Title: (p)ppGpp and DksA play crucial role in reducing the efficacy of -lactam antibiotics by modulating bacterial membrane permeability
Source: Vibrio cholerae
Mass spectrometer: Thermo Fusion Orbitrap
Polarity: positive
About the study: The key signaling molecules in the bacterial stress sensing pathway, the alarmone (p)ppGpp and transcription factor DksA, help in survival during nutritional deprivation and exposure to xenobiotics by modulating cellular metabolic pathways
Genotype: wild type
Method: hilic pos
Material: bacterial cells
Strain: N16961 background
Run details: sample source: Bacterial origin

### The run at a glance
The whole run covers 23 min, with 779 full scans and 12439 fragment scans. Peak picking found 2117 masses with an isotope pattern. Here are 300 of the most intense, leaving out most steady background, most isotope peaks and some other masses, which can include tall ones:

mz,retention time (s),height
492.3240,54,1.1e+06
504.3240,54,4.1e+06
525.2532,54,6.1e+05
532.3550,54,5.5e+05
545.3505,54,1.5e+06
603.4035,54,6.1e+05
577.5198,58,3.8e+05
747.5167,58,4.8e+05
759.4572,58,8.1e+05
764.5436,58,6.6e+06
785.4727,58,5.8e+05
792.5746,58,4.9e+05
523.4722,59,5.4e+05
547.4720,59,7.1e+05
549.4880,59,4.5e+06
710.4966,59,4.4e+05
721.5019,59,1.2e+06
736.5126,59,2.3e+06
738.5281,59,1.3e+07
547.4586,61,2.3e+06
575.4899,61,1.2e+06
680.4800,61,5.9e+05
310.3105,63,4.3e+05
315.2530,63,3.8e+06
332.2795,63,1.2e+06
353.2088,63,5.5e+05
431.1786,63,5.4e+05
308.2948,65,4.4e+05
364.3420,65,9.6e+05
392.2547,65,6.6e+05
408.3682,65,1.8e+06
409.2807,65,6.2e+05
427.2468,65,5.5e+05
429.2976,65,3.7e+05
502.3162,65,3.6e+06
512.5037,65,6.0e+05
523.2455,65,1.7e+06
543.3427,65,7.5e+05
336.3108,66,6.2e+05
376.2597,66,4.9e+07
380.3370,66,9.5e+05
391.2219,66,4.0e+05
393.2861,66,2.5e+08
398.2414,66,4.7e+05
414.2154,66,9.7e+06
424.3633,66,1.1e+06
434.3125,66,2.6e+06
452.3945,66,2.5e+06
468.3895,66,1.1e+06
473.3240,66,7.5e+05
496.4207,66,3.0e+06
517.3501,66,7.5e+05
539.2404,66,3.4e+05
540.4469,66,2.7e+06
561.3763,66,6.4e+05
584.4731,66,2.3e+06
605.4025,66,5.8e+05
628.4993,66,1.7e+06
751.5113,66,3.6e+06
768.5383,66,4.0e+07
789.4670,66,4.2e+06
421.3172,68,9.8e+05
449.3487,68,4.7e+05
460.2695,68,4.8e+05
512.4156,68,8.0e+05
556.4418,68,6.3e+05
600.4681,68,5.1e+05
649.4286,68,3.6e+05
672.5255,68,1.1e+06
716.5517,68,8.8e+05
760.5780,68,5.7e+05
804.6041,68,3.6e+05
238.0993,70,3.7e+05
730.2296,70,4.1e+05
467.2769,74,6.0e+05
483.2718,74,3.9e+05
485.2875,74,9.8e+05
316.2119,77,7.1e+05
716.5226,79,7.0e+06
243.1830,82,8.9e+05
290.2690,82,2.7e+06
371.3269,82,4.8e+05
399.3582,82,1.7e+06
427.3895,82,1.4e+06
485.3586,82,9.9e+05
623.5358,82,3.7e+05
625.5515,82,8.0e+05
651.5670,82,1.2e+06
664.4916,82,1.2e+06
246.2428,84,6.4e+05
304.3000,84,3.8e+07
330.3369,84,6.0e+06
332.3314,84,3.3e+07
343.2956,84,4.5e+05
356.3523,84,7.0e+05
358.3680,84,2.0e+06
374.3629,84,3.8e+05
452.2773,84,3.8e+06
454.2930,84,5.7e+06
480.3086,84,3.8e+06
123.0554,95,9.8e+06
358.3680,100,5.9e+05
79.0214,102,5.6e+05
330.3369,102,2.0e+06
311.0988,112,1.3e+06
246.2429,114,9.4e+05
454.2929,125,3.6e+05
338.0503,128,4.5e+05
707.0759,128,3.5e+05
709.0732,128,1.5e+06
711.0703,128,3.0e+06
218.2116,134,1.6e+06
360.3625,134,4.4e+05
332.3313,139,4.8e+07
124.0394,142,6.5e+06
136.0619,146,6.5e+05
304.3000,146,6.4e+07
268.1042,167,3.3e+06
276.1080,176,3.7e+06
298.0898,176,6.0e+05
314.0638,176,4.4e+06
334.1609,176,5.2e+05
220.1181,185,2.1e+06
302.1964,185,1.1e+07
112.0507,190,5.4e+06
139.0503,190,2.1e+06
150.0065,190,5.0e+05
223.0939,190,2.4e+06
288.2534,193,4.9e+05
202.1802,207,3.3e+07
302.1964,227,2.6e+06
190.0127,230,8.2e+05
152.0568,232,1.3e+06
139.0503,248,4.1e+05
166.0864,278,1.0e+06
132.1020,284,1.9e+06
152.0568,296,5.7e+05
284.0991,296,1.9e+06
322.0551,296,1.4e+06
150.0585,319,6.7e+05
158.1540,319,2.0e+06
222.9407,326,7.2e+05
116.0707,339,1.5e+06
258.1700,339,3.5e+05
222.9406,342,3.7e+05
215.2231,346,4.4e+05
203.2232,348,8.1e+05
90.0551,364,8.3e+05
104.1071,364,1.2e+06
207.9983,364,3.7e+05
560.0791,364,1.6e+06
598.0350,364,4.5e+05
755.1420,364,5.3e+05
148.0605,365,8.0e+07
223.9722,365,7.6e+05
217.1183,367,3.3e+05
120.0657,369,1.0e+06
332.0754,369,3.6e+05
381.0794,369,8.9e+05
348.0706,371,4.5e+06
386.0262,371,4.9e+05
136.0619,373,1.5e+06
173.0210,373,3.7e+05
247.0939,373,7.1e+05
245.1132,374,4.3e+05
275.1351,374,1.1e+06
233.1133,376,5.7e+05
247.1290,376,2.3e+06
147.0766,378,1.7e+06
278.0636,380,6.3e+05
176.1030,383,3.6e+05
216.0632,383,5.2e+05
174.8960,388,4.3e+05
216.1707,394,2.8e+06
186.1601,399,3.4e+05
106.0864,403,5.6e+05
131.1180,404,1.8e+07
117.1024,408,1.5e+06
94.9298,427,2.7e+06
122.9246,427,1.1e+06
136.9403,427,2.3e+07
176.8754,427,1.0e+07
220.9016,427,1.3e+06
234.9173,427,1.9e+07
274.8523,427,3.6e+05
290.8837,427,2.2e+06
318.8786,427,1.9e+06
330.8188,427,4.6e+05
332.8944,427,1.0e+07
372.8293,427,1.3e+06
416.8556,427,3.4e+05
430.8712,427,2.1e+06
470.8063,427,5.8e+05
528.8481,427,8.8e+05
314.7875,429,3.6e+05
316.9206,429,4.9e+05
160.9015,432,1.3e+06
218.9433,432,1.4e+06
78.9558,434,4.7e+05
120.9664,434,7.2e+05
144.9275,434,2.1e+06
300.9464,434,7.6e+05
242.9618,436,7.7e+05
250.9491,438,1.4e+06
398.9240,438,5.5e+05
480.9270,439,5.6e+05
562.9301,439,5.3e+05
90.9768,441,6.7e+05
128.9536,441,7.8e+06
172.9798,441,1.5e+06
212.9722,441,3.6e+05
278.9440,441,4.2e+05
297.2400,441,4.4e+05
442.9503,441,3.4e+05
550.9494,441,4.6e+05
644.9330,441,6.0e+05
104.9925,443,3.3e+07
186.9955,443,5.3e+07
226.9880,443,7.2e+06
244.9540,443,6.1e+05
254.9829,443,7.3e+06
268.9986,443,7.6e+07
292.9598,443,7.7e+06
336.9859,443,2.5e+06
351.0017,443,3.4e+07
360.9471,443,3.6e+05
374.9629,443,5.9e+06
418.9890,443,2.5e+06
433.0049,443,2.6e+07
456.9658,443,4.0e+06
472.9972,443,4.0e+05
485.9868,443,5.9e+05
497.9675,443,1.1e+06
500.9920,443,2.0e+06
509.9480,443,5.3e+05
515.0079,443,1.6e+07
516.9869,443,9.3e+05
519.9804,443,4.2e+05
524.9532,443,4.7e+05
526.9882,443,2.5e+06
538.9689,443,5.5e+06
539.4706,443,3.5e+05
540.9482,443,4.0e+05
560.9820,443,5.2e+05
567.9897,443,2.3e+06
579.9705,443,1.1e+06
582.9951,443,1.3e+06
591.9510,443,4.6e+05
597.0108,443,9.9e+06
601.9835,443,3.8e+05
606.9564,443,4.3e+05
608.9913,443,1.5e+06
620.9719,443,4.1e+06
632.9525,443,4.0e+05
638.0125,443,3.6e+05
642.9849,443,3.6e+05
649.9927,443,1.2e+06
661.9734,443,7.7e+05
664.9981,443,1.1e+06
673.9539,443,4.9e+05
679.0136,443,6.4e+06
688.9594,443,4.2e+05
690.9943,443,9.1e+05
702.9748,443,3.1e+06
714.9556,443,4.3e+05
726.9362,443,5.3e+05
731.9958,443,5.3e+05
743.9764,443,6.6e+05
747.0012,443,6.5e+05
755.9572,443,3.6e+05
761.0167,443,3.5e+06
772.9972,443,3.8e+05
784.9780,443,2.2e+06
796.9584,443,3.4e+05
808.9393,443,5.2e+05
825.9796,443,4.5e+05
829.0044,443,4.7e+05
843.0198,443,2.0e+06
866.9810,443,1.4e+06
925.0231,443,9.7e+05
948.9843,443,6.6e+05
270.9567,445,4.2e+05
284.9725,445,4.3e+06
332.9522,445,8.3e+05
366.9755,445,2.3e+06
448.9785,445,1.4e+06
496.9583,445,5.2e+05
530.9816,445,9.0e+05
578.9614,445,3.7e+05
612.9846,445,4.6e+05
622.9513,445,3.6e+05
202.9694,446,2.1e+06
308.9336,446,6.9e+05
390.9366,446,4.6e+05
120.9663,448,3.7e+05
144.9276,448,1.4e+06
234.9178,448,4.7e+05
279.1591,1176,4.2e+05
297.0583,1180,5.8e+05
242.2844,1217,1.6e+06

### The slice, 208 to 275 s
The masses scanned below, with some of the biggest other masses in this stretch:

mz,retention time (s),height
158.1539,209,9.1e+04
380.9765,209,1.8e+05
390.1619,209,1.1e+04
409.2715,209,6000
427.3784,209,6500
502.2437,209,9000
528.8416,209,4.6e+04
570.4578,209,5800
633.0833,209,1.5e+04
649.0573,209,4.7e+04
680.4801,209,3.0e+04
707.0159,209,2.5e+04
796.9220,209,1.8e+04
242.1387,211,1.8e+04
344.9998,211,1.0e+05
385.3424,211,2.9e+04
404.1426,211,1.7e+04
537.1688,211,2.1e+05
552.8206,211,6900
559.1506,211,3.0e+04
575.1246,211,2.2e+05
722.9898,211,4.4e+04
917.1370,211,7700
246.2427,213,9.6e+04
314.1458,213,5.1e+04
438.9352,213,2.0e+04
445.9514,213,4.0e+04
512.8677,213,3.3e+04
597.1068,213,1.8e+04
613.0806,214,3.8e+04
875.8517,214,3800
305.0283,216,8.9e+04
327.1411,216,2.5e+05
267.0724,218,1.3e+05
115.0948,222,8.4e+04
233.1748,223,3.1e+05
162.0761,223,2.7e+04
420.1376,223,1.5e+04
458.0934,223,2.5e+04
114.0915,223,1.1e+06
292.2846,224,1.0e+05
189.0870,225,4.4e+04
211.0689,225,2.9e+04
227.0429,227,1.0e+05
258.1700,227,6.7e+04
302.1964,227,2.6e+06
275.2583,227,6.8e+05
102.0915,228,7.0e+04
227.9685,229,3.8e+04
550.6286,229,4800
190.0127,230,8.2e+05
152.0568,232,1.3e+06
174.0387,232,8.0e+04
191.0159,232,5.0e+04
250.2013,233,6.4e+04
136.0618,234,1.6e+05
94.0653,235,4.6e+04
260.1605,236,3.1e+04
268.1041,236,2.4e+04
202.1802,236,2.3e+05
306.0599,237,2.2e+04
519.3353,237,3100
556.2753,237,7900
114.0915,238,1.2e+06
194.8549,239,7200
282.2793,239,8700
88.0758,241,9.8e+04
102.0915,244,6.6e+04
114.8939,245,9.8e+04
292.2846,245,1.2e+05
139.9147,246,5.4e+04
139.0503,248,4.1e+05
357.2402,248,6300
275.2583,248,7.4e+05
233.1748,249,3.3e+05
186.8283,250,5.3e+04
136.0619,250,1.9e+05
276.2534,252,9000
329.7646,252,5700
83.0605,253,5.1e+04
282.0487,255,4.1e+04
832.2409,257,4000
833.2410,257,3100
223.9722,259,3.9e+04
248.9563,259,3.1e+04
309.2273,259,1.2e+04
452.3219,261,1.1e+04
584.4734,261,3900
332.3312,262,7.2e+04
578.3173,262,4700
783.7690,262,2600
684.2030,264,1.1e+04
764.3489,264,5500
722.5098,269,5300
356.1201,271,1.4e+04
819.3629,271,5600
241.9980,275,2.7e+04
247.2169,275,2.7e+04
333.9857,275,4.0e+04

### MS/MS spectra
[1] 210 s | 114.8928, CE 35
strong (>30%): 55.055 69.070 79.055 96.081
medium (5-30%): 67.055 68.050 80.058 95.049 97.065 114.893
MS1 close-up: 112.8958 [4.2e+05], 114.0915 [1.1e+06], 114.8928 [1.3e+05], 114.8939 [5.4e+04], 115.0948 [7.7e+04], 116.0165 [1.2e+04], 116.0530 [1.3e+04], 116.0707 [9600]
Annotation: Unknown. The spectrum may be mixed.

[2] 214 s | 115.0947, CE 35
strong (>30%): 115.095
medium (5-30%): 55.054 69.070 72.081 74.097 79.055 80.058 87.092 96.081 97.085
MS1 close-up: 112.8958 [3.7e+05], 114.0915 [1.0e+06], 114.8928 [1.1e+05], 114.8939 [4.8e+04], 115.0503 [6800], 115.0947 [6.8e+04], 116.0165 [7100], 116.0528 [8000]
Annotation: Tentatively Caprolactam, OC1=NCCCCC1 (C6H11NO, [M+H]+). What was isolated is the M+1 isotope of that ion. The spectrum may be mixed.

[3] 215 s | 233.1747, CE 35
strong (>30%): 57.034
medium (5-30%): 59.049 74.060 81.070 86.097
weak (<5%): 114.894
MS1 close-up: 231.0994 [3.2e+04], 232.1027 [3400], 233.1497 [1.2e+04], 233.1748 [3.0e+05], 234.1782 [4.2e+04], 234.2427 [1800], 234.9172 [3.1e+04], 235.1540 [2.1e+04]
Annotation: Likely formula C12H24O4 ([M+H]+, ion C12H25O4+). A better scan would help confirm this.
Assigned peaks: 57.034 = C3H5O+; 59.049 = C3H7O+; 81.070 = C6H9+

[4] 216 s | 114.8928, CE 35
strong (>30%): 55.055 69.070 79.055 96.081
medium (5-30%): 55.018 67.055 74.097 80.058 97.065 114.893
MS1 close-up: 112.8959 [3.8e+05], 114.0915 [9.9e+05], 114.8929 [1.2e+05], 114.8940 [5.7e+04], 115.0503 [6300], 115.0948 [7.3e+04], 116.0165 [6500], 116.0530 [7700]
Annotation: Not annotated. The spectrum may be mixed.

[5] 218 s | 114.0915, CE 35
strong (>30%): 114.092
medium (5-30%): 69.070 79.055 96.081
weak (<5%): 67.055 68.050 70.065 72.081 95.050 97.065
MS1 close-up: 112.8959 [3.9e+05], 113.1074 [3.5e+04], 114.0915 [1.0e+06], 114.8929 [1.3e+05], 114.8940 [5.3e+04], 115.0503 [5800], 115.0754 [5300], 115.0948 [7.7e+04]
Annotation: Composition C6H12NO+; not identified further.
Assigned peaks: 67.055 = C5H7+ loss of CH5NO; 68.050 = C4H6N+ loss of C2H6O; 69.070 = C5H9+ loss of CH3NO; 70.065 = C4H8N+ loss of C2H4O; 72.081 = C4H10N+ loss of C2H2O; 79.055 = C6H7+ loss of H2O + NH3; 96.081 = C6H10N+ loss of H2O; 97.065 = C6H9O+ loss of NH3; 114.092 = precursor

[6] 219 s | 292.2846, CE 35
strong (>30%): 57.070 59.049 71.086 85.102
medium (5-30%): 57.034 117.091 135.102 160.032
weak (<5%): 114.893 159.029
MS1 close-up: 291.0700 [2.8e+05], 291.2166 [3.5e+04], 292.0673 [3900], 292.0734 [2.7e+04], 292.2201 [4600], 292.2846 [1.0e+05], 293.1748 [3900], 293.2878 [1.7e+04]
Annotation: Likely formula C16H34O3 ([M+NH4]+, ion C16H38NO3+).
Assigned peaks: 57.034 = C3H5O+; 57.070 = C4H9+; 59.049 = C3H7O+; 71.086 = C5H11+; 85.102 = C6H13+; 117.091 = C6H13O2+; 135.102 = C6H15O3+

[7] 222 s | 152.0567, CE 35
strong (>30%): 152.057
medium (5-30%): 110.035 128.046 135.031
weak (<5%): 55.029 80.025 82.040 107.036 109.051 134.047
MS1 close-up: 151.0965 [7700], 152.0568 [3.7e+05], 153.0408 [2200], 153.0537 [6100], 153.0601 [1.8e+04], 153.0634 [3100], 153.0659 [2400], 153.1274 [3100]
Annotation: guanine, C5H5N5O, [M+H]+, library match (level 2). SMILES n1c[nH]c2c(=O)[nH]c(N)nc12.
Assigned peaks: 109.051 = C4H5N4+ loss of HNCO; 110.035 = C4H4N3O+ loss of CH2N2; 134.047 = C5H4N5+ loss of H2O; 135.031 = C5H3N4O+ loss of NH3; 152.057 = precursor

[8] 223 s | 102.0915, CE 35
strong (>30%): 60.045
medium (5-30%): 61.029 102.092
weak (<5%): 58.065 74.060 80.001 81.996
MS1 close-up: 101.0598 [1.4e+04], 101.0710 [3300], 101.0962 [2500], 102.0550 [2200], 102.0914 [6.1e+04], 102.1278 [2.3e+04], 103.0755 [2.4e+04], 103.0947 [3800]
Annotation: Composition C5H12NO+; not identified further. May be an in-source fragment.
Assigned peaks: 60.045 = C2H6NO+ loss of C3H6; 102.092 = precursor

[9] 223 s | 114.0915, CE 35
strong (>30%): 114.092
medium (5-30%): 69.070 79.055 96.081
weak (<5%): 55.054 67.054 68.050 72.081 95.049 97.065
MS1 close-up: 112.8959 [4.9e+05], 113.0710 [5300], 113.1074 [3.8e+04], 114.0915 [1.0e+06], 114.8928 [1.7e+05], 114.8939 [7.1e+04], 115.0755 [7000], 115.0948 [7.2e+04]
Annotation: Composition C6H12NO+; not identified further.
Assigned peaks: 55.054 = C4H7+ loss of C2H5NO; 67.054 = C5H7+ loss of CH5NO; 68.050 = C4H6N+ loss of C2H6O; 69.070 = C5H9+ loss of CH3NO; 72.081 = C4H10N+ loss of C2H2O; 79.055 = C6H7+ loss of H2O + NH3; 96.081 = C6H10N+ loss of H2O; 97.065 = C6H9O+ loss of NH3; 114.092 = precursor

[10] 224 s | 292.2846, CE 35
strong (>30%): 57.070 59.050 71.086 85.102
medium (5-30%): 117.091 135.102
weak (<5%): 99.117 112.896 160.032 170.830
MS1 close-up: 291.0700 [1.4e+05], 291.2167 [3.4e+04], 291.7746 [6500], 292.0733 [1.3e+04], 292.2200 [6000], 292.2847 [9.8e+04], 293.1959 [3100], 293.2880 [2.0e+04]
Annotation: Likely formula C16H34O3 ([M+NH4]+, ion C16H38NO3+).
Assigned peaks: 57.070 = C4H9+; 59.050 = C3H7O+; 71.086 = C5H11+; 85.102 = C6H13+; 99.117 = C7H15+; 117.091 = C6H13O2+; 135.102 = C6H15O3+

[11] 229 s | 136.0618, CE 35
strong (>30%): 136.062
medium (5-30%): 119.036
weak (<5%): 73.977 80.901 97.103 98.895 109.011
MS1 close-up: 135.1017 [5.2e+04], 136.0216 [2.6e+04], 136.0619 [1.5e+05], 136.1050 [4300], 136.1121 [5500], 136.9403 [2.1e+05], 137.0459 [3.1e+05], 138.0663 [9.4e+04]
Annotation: Composition C5H6N5+; not identified further.
Assigned peaks: 119.036 = C5H3N4+ loss of NH3; 136.062 = precursor

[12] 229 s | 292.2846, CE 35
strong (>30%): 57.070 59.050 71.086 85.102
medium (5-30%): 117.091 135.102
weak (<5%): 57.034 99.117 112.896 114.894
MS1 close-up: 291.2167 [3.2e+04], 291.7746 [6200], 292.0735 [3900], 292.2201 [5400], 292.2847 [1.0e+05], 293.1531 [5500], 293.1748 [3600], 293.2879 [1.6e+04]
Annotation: Likely formula C16H34O3 ([M+NH4]+, ion C16H38NO3+).
Assigned peaks: 57.070 = C4H9+; 59.050 = C3H7O+; 71.086 = C5H11+; 85.102 = C6H13+; 117.091 = C6H13O2+; 135.102 = C6H15O3+

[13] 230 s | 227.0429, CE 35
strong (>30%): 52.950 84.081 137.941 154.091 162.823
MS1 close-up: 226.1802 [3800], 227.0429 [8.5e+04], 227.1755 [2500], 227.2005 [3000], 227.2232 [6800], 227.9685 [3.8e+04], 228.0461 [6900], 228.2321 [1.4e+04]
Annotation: Best ion formula, uncertain: C7H12KN2O4+. Another ion of the same compound would help confirm this. Some main peaks are unassigned, so the spectrum may be mixed.

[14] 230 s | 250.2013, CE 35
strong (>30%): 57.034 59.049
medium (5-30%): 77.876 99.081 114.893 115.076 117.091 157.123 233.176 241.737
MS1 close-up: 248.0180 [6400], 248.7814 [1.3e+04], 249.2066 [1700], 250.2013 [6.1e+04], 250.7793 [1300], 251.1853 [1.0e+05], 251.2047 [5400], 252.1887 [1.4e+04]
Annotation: Best ion formula, uncertain: C12H28NO4+.
Candidates for C12H24O4 [M+NH4]+, with the chance of each: C=CCOCC(C)OCC(C)OCC(C)O 0.31; 2-[2-(2-prop-2-enoxypropoxy)propoxy]propan-1-ol, C=CCOC(C)COC(C)COC(C)CO 0.05; none of these 0.64
Assigned peaks: 57.034 = C3H5O+; 59.049 = C3H7O+; 99.081 = C6H11O+; 115.076 = C6H11O2+; 117.091 = C6H13O2+; 157.123 = C9H17O2+; 233.176 = C12H25O4+ loss of NH3

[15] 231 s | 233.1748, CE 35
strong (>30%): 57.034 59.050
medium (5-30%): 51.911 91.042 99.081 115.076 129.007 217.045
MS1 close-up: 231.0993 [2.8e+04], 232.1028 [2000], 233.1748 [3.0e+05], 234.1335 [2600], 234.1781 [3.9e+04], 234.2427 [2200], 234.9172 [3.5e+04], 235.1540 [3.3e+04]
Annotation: Composition C12H25O4+; not identified further.
Candidates, with the chance of each: C=CCOCC(C)OCC(C)OCC(C)O as [M+H]+ 0.15; Tetrapropylene glycol, CC(O)COC(C)COC(C)COC(C)CO as [M+H-H2O]+ 0.05; none of these 0.80
Assigned peaks: 57.034 = C3H5O+; 59.050 = C3H7O+; 99.081 = C6H11O+; 115.076 = C6H11O2+

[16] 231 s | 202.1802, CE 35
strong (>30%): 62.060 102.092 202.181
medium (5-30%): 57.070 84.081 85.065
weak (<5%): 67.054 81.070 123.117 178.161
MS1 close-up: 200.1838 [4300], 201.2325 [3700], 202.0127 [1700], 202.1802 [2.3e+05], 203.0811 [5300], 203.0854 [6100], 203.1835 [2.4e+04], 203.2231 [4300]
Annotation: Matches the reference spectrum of 4-Hydroxy-1-(2-hydroxyethyl)-2,2,6,6-tetramethylpiperidine. Formula C11H23NO2, ion [M+H]+, structure CC1(C)CC(O)CC(C)(C)N1CCO.
Assigned peaks: 57.070 = C4H9+; 62.060 = C2H8NO+; 67.054 = C5H7+; 81.070 = C6H9+; 84.081 = C5H10N+ tetrahydropyridinium (piperidine type); 85.065 = C5H9O+; 102.092 = C5H12NO+; 123.117 = C9H15+; 202.181 = precursor

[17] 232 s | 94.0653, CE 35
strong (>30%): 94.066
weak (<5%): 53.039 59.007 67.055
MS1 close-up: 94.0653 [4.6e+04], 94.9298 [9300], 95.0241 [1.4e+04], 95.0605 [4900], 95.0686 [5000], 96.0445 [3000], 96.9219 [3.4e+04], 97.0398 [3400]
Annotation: Composition C6H8N+; not identified further.
Assigned peaks: 53.039 = C4H5+ loss of C2H3N; 67.055 = C5H7+ loss of HCN; 94.066 = precursor

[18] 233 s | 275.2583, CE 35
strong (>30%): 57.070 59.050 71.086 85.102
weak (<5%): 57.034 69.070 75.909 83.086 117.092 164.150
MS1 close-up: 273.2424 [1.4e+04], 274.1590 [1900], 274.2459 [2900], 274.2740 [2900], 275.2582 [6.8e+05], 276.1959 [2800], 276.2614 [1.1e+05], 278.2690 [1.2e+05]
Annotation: Likely formula C16H34O3 ([M+H]+, ion C16H35O3+).
Candidates for C16H34O3 [M+H]+, with the chance of each: 1-(1-decoxypropan-2-yloxy)propan-2-ol, CCCCCCCCCCOCC(C)OCC(C)O 0.11; CC(C)CCCC(C)CCOCC(C)OCC(C)O (in silico) 0.08; none of these 0.81
Assigned peaks: 57.070 = C4H9+; 59.050 = C3H7O+; 71.086 = C5H11+; 85.102 = C6H13+

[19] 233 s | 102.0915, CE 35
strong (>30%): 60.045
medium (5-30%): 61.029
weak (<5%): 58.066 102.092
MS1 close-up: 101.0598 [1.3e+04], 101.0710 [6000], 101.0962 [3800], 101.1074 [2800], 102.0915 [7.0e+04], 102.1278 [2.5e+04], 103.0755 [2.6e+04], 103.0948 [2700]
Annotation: Composition C5H12NO+; not identified further. May be an in-source fragment.
Assigned peaks: 58.066 = C3H8N+ loss of C2H4O; 60.045 = C2H6NO+ loss of C3H6; 102.092 = precursor

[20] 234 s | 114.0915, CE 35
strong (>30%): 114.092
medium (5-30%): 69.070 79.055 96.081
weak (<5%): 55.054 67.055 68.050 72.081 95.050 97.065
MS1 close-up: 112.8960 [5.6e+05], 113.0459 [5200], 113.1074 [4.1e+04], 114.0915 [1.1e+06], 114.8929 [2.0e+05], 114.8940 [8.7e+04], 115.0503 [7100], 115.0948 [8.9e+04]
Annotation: Composition C6H12NO+; not identified further.
Assigned peaks: 55.054 = C4H7+ loss of C2H5NO; 67.055 = C5H7+ loss of CH5NO; 68.050 = C4H6N+ loss of C2H6O; 69.070 = C5H9+ loss of CH3NO; 72.081 = C4H10N+ loss of C2H2O; 79.055 = C6H7+ loss of H2O + NH3; 96.081 = C6H10N+ loss of H2O; 97.065 = C6H9O+ loss of NH3; 114.092 = precursor

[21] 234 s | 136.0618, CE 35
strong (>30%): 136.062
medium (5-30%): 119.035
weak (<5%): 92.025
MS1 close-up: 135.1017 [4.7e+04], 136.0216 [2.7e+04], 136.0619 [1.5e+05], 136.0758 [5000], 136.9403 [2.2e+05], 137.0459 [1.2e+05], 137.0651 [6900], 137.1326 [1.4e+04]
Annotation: Composition C5H6N5+; not identified further.
Assigned peaks: 92.025 = C4H2N3+ loss of CH4N2; 119.035 = C5H3N4+ loss of NH3; 136.062 = precursor

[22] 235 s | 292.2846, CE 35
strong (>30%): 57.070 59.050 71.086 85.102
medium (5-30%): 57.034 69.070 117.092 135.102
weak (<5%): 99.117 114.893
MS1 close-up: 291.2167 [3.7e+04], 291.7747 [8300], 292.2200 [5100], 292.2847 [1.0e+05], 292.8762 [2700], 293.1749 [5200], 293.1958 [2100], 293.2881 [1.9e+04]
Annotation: Likely formula C16H34O3 ([M+NH4]+, ion C16H38NO3+).
Assigned peaks: 57.034 = C3H5O+; 57.070 = C4H9+; 59.050 = C3H7O+; 69.070 = C5H9+; 71.086 = C5H11+; 85.102 = C6H13+; 117.092 = C6H13O2+; 135.102 = C6H15O3+

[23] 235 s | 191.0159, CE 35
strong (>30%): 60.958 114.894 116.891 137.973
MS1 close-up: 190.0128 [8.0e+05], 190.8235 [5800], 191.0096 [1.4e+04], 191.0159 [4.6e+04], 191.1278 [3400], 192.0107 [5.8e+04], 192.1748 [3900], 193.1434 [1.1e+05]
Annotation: Reads as inorganic or metal-containing ion.

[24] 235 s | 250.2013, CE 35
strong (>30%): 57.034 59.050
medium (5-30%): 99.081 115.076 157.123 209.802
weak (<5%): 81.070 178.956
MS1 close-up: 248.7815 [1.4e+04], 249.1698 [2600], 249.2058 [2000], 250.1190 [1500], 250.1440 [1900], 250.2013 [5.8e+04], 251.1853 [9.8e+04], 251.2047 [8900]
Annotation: Best ion formula, uncertain: C12H28NO4+.
Assigned peaks: 57.034 = C3H5O+; 59.050 = C3H7O+; 81.070 = C6H9+; 99.081 = C6H11O+; 115.076 = C6H11O2+; 157.123 = C9H17O2+

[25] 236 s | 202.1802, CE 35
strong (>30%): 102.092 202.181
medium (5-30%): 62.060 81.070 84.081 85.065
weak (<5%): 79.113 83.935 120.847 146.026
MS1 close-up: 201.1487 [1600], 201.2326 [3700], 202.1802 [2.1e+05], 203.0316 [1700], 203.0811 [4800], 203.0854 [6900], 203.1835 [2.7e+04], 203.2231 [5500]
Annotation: C11H23NO2, seen as [M+H]+. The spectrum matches 4-Hydroxy-1-(2-hydroxyethyl)-2,2,6,6-tetramethylpiperidine, CC1(C)CC(O)CC(C)(C)N1CCO (MSI level 2).
Assigned peaks: 62.060 = C2H8NO+; 81.070 = C6H9+; 84.081 = C5H10N+ tetrahydropyridinium (piperidine type); 85.065 = C5H9O+; 102.092 = C5H12NO+; 202.181 = precursor

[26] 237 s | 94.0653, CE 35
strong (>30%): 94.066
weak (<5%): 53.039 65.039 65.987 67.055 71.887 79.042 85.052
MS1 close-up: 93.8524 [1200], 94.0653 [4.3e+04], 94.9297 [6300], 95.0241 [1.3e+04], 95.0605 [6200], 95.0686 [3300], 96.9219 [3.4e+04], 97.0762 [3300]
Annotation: Composition C6H8N+; not identified further.
Assigned peaks: 53.039 = C4H5+ loss of C2H3N; 65.039 = C5H5+ loss of CH3N; 67.055 = C5H7+ loss of HCN; 79.042 = C5H5N+•; 94.066 = precursor

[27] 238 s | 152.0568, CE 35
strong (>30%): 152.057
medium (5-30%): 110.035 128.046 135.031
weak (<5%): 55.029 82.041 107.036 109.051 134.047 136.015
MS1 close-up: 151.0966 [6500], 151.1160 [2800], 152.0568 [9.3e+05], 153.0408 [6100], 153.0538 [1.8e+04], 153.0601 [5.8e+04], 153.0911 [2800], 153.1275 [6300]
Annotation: Neutral formula C5H5N5O ([M+H]+); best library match guanine, SMILES Nc1nc2nc[nH]c2c(=O)[nH]1.
Assigned peaks: 109.051 = C4H5N4+ loss of HNCO; 110.035 = C4H4N3O+ loss of CH2N2; 134.047 = C5H4N5+ loss of H2O; 135.031 = C5H3N4O+ loss of NH3; 152.057 = precursor

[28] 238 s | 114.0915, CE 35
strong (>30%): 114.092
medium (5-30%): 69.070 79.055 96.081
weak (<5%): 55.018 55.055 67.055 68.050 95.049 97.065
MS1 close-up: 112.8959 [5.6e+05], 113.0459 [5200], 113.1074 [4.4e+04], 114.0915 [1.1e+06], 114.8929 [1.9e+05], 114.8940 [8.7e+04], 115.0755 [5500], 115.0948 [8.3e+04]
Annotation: Composition C6H12NO+; not identified further.
Assigned peaks: 55.018 = C3H3O+ loss of C3H9N; 55.055 = C4H7+ loss of C2H5NO; 67.055 = C5H7+ loss of CH5NO; 68.050 = C4H6N+ loss of C2H6O; 69.070 = C5H9+ loss of CH3NO; 79.055 = C6H7+ loss of H2O + NH3; 96.081 = C6H10N+ loss of H2O; 97.065 = C6H9O+ loss of NH3; 114.092 = precursor

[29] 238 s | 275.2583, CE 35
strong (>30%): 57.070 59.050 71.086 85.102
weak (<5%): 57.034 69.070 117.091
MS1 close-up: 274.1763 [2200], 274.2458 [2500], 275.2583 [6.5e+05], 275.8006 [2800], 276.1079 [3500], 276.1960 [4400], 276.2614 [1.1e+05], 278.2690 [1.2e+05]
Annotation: Likely formula C16H34O3 ([M+H]+, ion C16H35O3+).
Candidates for C16H34O3 [M+H]+, with the chance of each: 1-(1-decoxypropan-2-yloxy)propan-2-ol, CCCCCCCCCCOCC(C)OCC(C)O 0.11; CC(C)CCCC(C)CCOCC(C)OCC(C)O (in silico) 0.08; none of these 0.81
Assigned peaks: 57.070 = C4H9+; 59.050 = C3H7O+; 71.086 = C5H11+; 85.102 = C6H13+; 117.091 = C6H13O2+

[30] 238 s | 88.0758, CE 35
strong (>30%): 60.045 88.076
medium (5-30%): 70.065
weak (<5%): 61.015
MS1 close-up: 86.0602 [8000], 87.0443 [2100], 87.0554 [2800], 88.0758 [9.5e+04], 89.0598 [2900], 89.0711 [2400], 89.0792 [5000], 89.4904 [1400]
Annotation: Likely formula C4H9NO ([M+H]+, ion C4H10NO+).
Candidates for C4H9NO [M+H]+, with the chance of each: N-ethylacetamide, CCNC(C)=O 0.12; none of these 0.88
Assigned peaks: 60.045 = C2H6NO+ loss of C2H4; 70.065 = C4H8N+ loss of H2O; 88.076 = precursor

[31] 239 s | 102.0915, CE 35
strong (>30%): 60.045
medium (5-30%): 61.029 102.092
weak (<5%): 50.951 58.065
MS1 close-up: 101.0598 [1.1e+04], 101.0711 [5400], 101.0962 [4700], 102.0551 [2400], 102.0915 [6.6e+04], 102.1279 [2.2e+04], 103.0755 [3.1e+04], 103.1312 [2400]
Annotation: Composition C5H12NO+; not identified further. May be an in-source fragment.
Assigned peaks: 60.045 = C2H6NO+ loss of C3H6; 102.092 = precursor

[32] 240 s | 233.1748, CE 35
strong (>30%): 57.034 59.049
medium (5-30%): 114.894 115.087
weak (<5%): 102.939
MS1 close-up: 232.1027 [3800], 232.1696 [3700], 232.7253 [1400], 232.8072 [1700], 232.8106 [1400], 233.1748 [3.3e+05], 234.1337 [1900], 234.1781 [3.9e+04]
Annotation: Likely formula C12H24O4 ([M+H]+, ion C12H25O4+).
Assigned peaks: 57.034 = C3H5O+; 59.049 = C3H7O+

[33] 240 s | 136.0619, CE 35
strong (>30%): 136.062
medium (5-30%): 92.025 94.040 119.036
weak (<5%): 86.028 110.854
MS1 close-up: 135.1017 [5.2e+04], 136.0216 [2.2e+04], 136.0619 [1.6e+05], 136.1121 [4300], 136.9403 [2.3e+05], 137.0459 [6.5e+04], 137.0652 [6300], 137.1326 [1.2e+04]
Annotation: Composition C5H6N5+; not identified further.
Assigned peaks: 92.025 = C4H2N3+ loss of CH4N2; 94.040 = C4H4N3+ loss of CH2N2; 119.036 = C5H3N4+ loss of NH3; 136.062 = precursor

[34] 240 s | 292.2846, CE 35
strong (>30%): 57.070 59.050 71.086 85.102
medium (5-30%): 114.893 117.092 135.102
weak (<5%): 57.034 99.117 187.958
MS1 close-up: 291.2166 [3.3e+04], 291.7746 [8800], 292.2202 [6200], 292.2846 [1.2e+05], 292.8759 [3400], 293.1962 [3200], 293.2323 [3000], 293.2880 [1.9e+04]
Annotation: Likely formula C16H34O3 ([M+NH4]+, ion C16H38NO3+).
Assigned peaks: 57.034 = C3H5O+; 57.070 = C4H9+; 59.050 = C3H7O+; 71.086 = C5H11+; 85.102 = C6H13+; 117.092 = C6H13O2+; 135.102 = C6H15O3+

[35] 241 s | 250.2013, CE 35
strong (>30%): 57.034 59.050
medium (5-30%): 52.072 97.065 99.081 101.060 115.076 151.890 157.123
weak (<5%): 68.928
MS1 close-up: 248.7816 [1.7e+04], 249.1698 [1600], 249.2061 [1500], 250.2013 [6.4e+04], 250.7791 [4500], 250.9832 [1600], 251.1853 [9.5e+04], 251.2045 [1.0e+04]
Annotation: Best ion formula, uncertain: C12H28NO4+.
Assigned peaks: 57.034 = C3H5O+; 59.050 = C3H7O+; 97.065 = C6H9O+; 99.081 = C6H11O+; 101.060 = C5H9O2+; 115.076 = C6H11O2+; 157.123 = C9H17O2+

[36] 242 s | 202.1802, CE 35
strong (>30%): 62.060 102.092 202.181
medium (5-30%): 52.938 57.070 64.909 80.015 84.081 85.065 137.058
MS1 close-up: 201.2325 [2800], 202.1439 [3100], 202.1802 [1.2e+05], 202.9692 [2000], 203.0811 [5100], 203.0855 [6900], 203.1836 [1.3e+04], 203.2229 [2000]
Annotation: [M+H]+ of 4-Hydroxy-1-(2-hydroxyethyl)-2,2,6,6-tetramethylpiperidine (C11H23NO2); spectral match. CC1(C)CC(O)CC(C)(C)N1CCO.
Assigned peaks: 57.070 = C4H9+; 62.060 = C2H8NO+; 84.081 = C5H10N+ tetrahydropyridinium (piperidine type); 85.065 = C5H9O+; 102.092 = C5H12NO+; 202.181 = precursor

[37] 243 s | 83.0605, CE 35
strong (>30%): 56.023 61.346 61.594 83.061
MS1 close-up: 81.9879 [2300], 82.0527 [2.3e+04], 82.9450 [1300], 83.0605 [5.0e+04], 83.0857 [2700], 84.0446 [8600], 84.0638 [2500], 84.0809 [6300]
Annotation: Best ion formula, uncertain: C4H7N2+. May be an in-source fragment. Some main peaks are unassigned, so the spectrum may be mixed.

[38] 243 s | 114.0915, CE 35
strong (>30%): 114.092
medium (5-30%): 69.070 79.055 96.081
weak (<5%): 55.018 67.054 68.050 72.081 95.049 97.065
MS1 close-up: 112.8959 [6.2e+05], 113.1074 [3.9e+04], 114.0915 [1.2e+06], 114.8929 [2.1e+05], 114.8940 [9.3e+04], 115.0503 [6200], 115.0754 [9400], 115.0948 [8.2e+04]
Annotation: Composition C6H12NO+; not identified further.
Assigned peaks: 55.018 = C3H3O+ loss of C3H9N; 67.054 = C5H7+ loss of CH5NO; 68.050 = C4H6N+ loss of C2H6O; 69.070 = C5H9+ loss of CH3NO; 72.081 = C4H10N+ loss of C2H2O; 79.055 = C6H7+ loss of H2O + NH3; 96.081 = C6H10N+ loss of H2O; 97.065 = C6H9O+ loss of NH3; 114.092 = precursor

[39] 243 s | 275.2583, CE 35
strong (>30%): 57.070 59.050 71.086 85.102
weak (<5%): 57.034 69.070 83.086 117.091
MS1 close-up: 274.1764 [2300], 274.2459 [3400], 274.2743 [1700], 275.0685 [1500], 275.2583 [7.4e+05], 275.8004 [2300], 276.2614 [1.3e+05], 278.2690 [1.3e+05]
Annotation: Likely formula C16H34O3 ([M+H]+, ion C16H35O3+).
Candidates for C16H34O3 [M+H]+, with the chance of each: 1-(1-decoxypropan-2-yloxy)propan-2-ol, CCCCCCCCCCOCC(C)OCC(C)O 0.11; CC(C)CCCC(C)CCOCC(C)OCC(C)O (in silico) 0.08; none of these 0.81
Assigned peaks: 57.070 = C4H9+; 59.050 = C3H7O+; 71.086 = C5H11+; 85.102 = C6H13+

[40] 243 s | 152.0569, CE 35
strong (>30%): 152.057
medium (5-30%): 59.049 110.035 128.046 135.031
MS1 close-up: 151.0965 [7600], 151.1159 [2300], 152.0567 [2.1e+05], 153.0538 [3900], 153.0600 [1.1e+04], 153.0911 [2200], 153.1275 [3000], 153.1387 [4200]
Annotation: Composition C5H6N5O+; not identified further.
Assigned peaks: 110.035 = C4H4N3O+ loss of CH2N2; 135.031 = C5H3N4O+ loss of NH3; 152.057 = precursor

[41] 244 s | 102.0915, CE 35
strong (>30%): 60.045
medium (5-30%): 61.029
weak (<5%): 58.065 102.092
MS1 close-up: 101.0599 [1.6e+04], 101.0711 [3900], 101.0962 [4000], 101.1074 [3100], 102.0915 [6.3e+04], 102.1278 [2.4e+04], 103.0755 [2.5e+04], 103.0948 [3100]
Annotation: Composition C5H12NO+; not identified further. May be an in-source fragment.
Assigned peaks: 60.045 = C2H6NO+ loss of C3H6; 102.092 = precursor

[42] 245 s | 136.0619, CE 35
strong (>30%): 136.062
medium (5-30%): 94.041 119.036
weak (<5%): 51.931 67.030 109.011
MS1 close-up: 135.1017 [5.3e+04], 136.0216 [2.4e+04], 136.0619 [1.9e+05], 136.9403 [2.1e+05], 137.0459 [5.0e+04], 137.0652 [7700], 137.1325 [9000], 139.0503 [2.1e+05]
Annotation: Composition C5H6N5+; not identified further. Class: Imidazopyrimidines.
Assigned peaks: 67.030 = C3H3N2+ loss of C2H3N3; 94.041 = C4H4N3+ loss of CH2N2; 119.036 = C5H3N4+ loss of NH3; 136.062 = precursor

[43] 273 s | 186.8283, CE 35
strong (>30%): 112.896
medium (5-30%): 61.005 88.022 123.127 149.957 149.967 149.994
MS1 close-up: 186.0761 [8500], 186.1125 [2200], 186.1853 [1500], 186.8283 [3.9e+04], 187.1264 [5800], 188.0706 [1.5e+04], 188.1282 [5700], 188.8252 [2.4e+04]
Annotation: Reads as inorganic or metal-containing ion. A better scan would help confirm this.

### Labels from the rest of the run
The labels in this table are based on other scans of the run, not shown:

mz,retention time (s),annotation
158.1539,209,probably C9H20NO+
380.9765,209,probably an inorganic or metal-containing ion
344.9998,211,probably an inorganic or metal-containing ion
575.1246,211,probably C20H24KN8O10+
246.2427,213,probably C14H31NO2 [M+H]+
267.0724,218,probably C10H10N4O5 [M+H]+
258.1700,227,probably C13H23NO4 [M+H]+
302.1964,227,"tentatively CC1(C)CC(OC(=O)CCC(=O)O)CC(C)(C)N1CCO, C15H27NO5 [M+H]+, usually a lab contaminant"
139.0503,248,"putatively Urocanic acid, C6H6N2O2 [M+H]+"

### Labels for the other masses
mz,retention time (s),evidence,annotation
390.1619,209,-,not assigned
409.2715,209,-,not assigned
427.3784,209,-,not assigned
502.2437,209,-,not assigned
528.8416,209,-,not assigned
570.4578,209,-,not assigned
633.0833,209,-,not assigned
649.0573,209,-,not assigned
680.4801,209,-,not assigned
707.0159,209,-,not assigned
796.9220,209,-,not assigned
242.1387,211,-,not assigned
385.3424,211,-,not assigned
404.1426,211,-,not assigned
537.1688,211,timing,probably [M+H]+ of the molecule that gives 575.1246 (C20H24N8O10)
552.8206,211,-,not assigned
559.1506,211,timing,probably [M+Na]+ of the molecule that gives 575.1246 (C20H24N8O10)
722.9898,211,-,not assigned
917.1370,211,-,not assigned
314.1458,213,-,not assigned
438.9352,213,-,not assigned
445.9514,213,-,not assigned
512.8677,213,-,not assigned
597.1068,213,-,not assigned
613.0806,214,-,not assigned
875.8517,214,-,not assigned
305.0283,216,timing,probably [M+K]+ of the molecule that gives 267.0724 (C10H10N4O5)
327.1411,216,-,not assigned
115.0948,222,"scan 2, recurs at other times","perhaps an isotope peak of C6H12NO+ (perhaps background, or a peak's tail)"
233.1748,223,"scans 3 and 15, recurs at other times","probably C12H24O4 [M+H]+ (perhaps background, or a peak's tail)"
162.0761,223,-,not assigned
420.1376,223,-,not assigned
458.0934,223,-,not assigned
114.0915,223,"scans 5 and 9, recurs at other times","C6H12NO+ (perhaps background, or a peak's tail)"
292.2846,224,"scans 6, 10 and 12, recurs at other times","probably C16H34O3 [M+NH4]+ (perhaps background, or a peak's tail)"
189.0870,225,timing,probably [M+H]+ of the molecule that gives 227.0429 (tentatively C7H12N2O4)
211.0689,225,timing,probably [M+Na]+ of the molecule that gives 227.0429 (tentatively C7H12N2O4)
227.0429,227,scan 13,"tentatively C7H12KN2O4+ (the spectrum may be mixed), which with 189.0870 and 211.0689 fits [M+K]+ of C7H12N2O4"
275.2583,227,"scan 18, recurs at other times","probably C16H34O3 [M+H]+ (perhaps background, or a peak's tail)"
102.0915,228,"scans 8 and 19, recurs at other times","C5H12NO+ (perhaps background, or a peak's tail)"
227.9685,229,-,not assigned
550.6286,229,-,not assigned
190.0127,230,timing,probably [M+K]+ of the molecule that gives 152.0568 (putatively guanine)
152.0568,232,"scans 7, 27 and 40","putatively guanine, C5H5N5O [M+H]+"
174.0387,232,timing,probably [M+Na]+ of the molecule that gives 152.0568 (putatively guanine)
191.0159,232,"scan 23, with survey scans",probably an isotope peak of 190.0127
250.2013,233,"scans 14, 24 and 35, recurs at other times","tentatively C12H28NO4+ (perhaps background, or a peak's tail)"
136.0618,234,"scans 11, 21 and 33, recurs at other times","C5H6N5+ (perhaps background, or a peak's tail)"
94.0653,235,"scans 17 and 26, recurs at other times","C6H8N+ (perhaps background, or a peak's tail)"
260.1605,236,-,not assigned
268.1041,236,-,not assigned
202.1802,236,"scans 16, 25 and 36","putatively 4-Hydroxy-1-(2-hydroxyethyl)-2,2,6,6-tetramethylpiperidine, C11H23NO2 [M+H]+, usually a lab contaminant"
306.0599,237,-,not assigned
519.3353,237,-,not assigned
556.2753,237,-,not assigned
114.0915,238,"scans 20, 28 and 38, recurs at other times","C6H12NO+ (perhaps background, or a peak's tail)"
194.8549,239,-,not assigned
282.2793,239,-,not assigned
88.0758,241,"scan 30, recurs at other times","probably C4H9NO [M+H]+ (perhaps background, or a peak's tail)"
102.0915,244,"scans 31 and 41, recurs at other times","C5H12NO+ (perhaps background, or a peak's tail)"
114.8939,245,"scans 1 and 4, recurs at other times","not assigned (perhaps background, or a peak's tail)"
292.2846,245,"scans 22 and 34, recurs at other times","probably C16H34O3 [M+NH4]+ (perhaps background, or a peak's tail)"
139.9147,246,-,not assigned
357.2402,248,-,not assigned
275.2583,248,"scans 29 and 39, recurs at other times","probably C16H34O3 [M+H]+ (perhaps background, or a peak's tail)"
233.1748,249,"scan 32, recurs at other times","probably C12H24O4 [M+H]+ (perhaps background, or a peak's tail)"
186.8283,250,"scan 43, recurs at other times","probably an inorganic or metal-containing ion (perhaps background, or a peak's tail)"
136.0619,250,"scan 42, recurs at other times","C5H6N5+ (perhaps background, or a peak's tail)"
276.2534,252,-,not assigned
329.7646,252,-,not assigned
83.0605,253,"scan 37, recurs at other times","tentatively C4H7N2+ (the spectrum may be mixed) (perhaps background, or a peak's tail)"
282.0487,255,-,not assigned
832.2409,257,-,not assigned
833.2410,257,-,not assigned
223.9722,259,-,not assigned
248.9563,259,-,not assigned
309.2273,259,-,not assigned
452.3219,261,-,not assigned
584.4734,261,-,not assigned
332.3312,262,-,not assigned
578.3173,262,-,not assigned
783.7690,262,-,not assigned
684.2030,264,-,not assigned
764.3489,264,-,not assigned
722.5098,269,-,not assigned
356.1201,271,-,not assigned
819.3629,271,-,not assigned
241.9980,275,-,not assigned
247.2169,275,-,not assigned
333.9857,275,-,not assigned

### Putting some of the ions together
- At 211 s, 3 masses probably come from one molecule, C20H24N8O10: 575.1246 [M+K]+, 537.1688 [M+H]+ and 559.1506 [M+Na]+.
- At 218 s, 2 masses probably come from one molecule, C10H10N4O5: 267.0724 [M+H]+ and 305.0283 [M+K]+.
- At 227 s, 3 masses probably come from one molecule, C7H12N2O4: 227.0429 [M+K]+, 189.0870 [M+H]+ and 211.0689 [M+Na]+.
- At 232 s, 3 masses probably come from one molecule, putatively guanine (C5H5N5O): 152.0568 [M+H]+, 174.0387 [M+Na]+ and 190.0127 [M+K]+.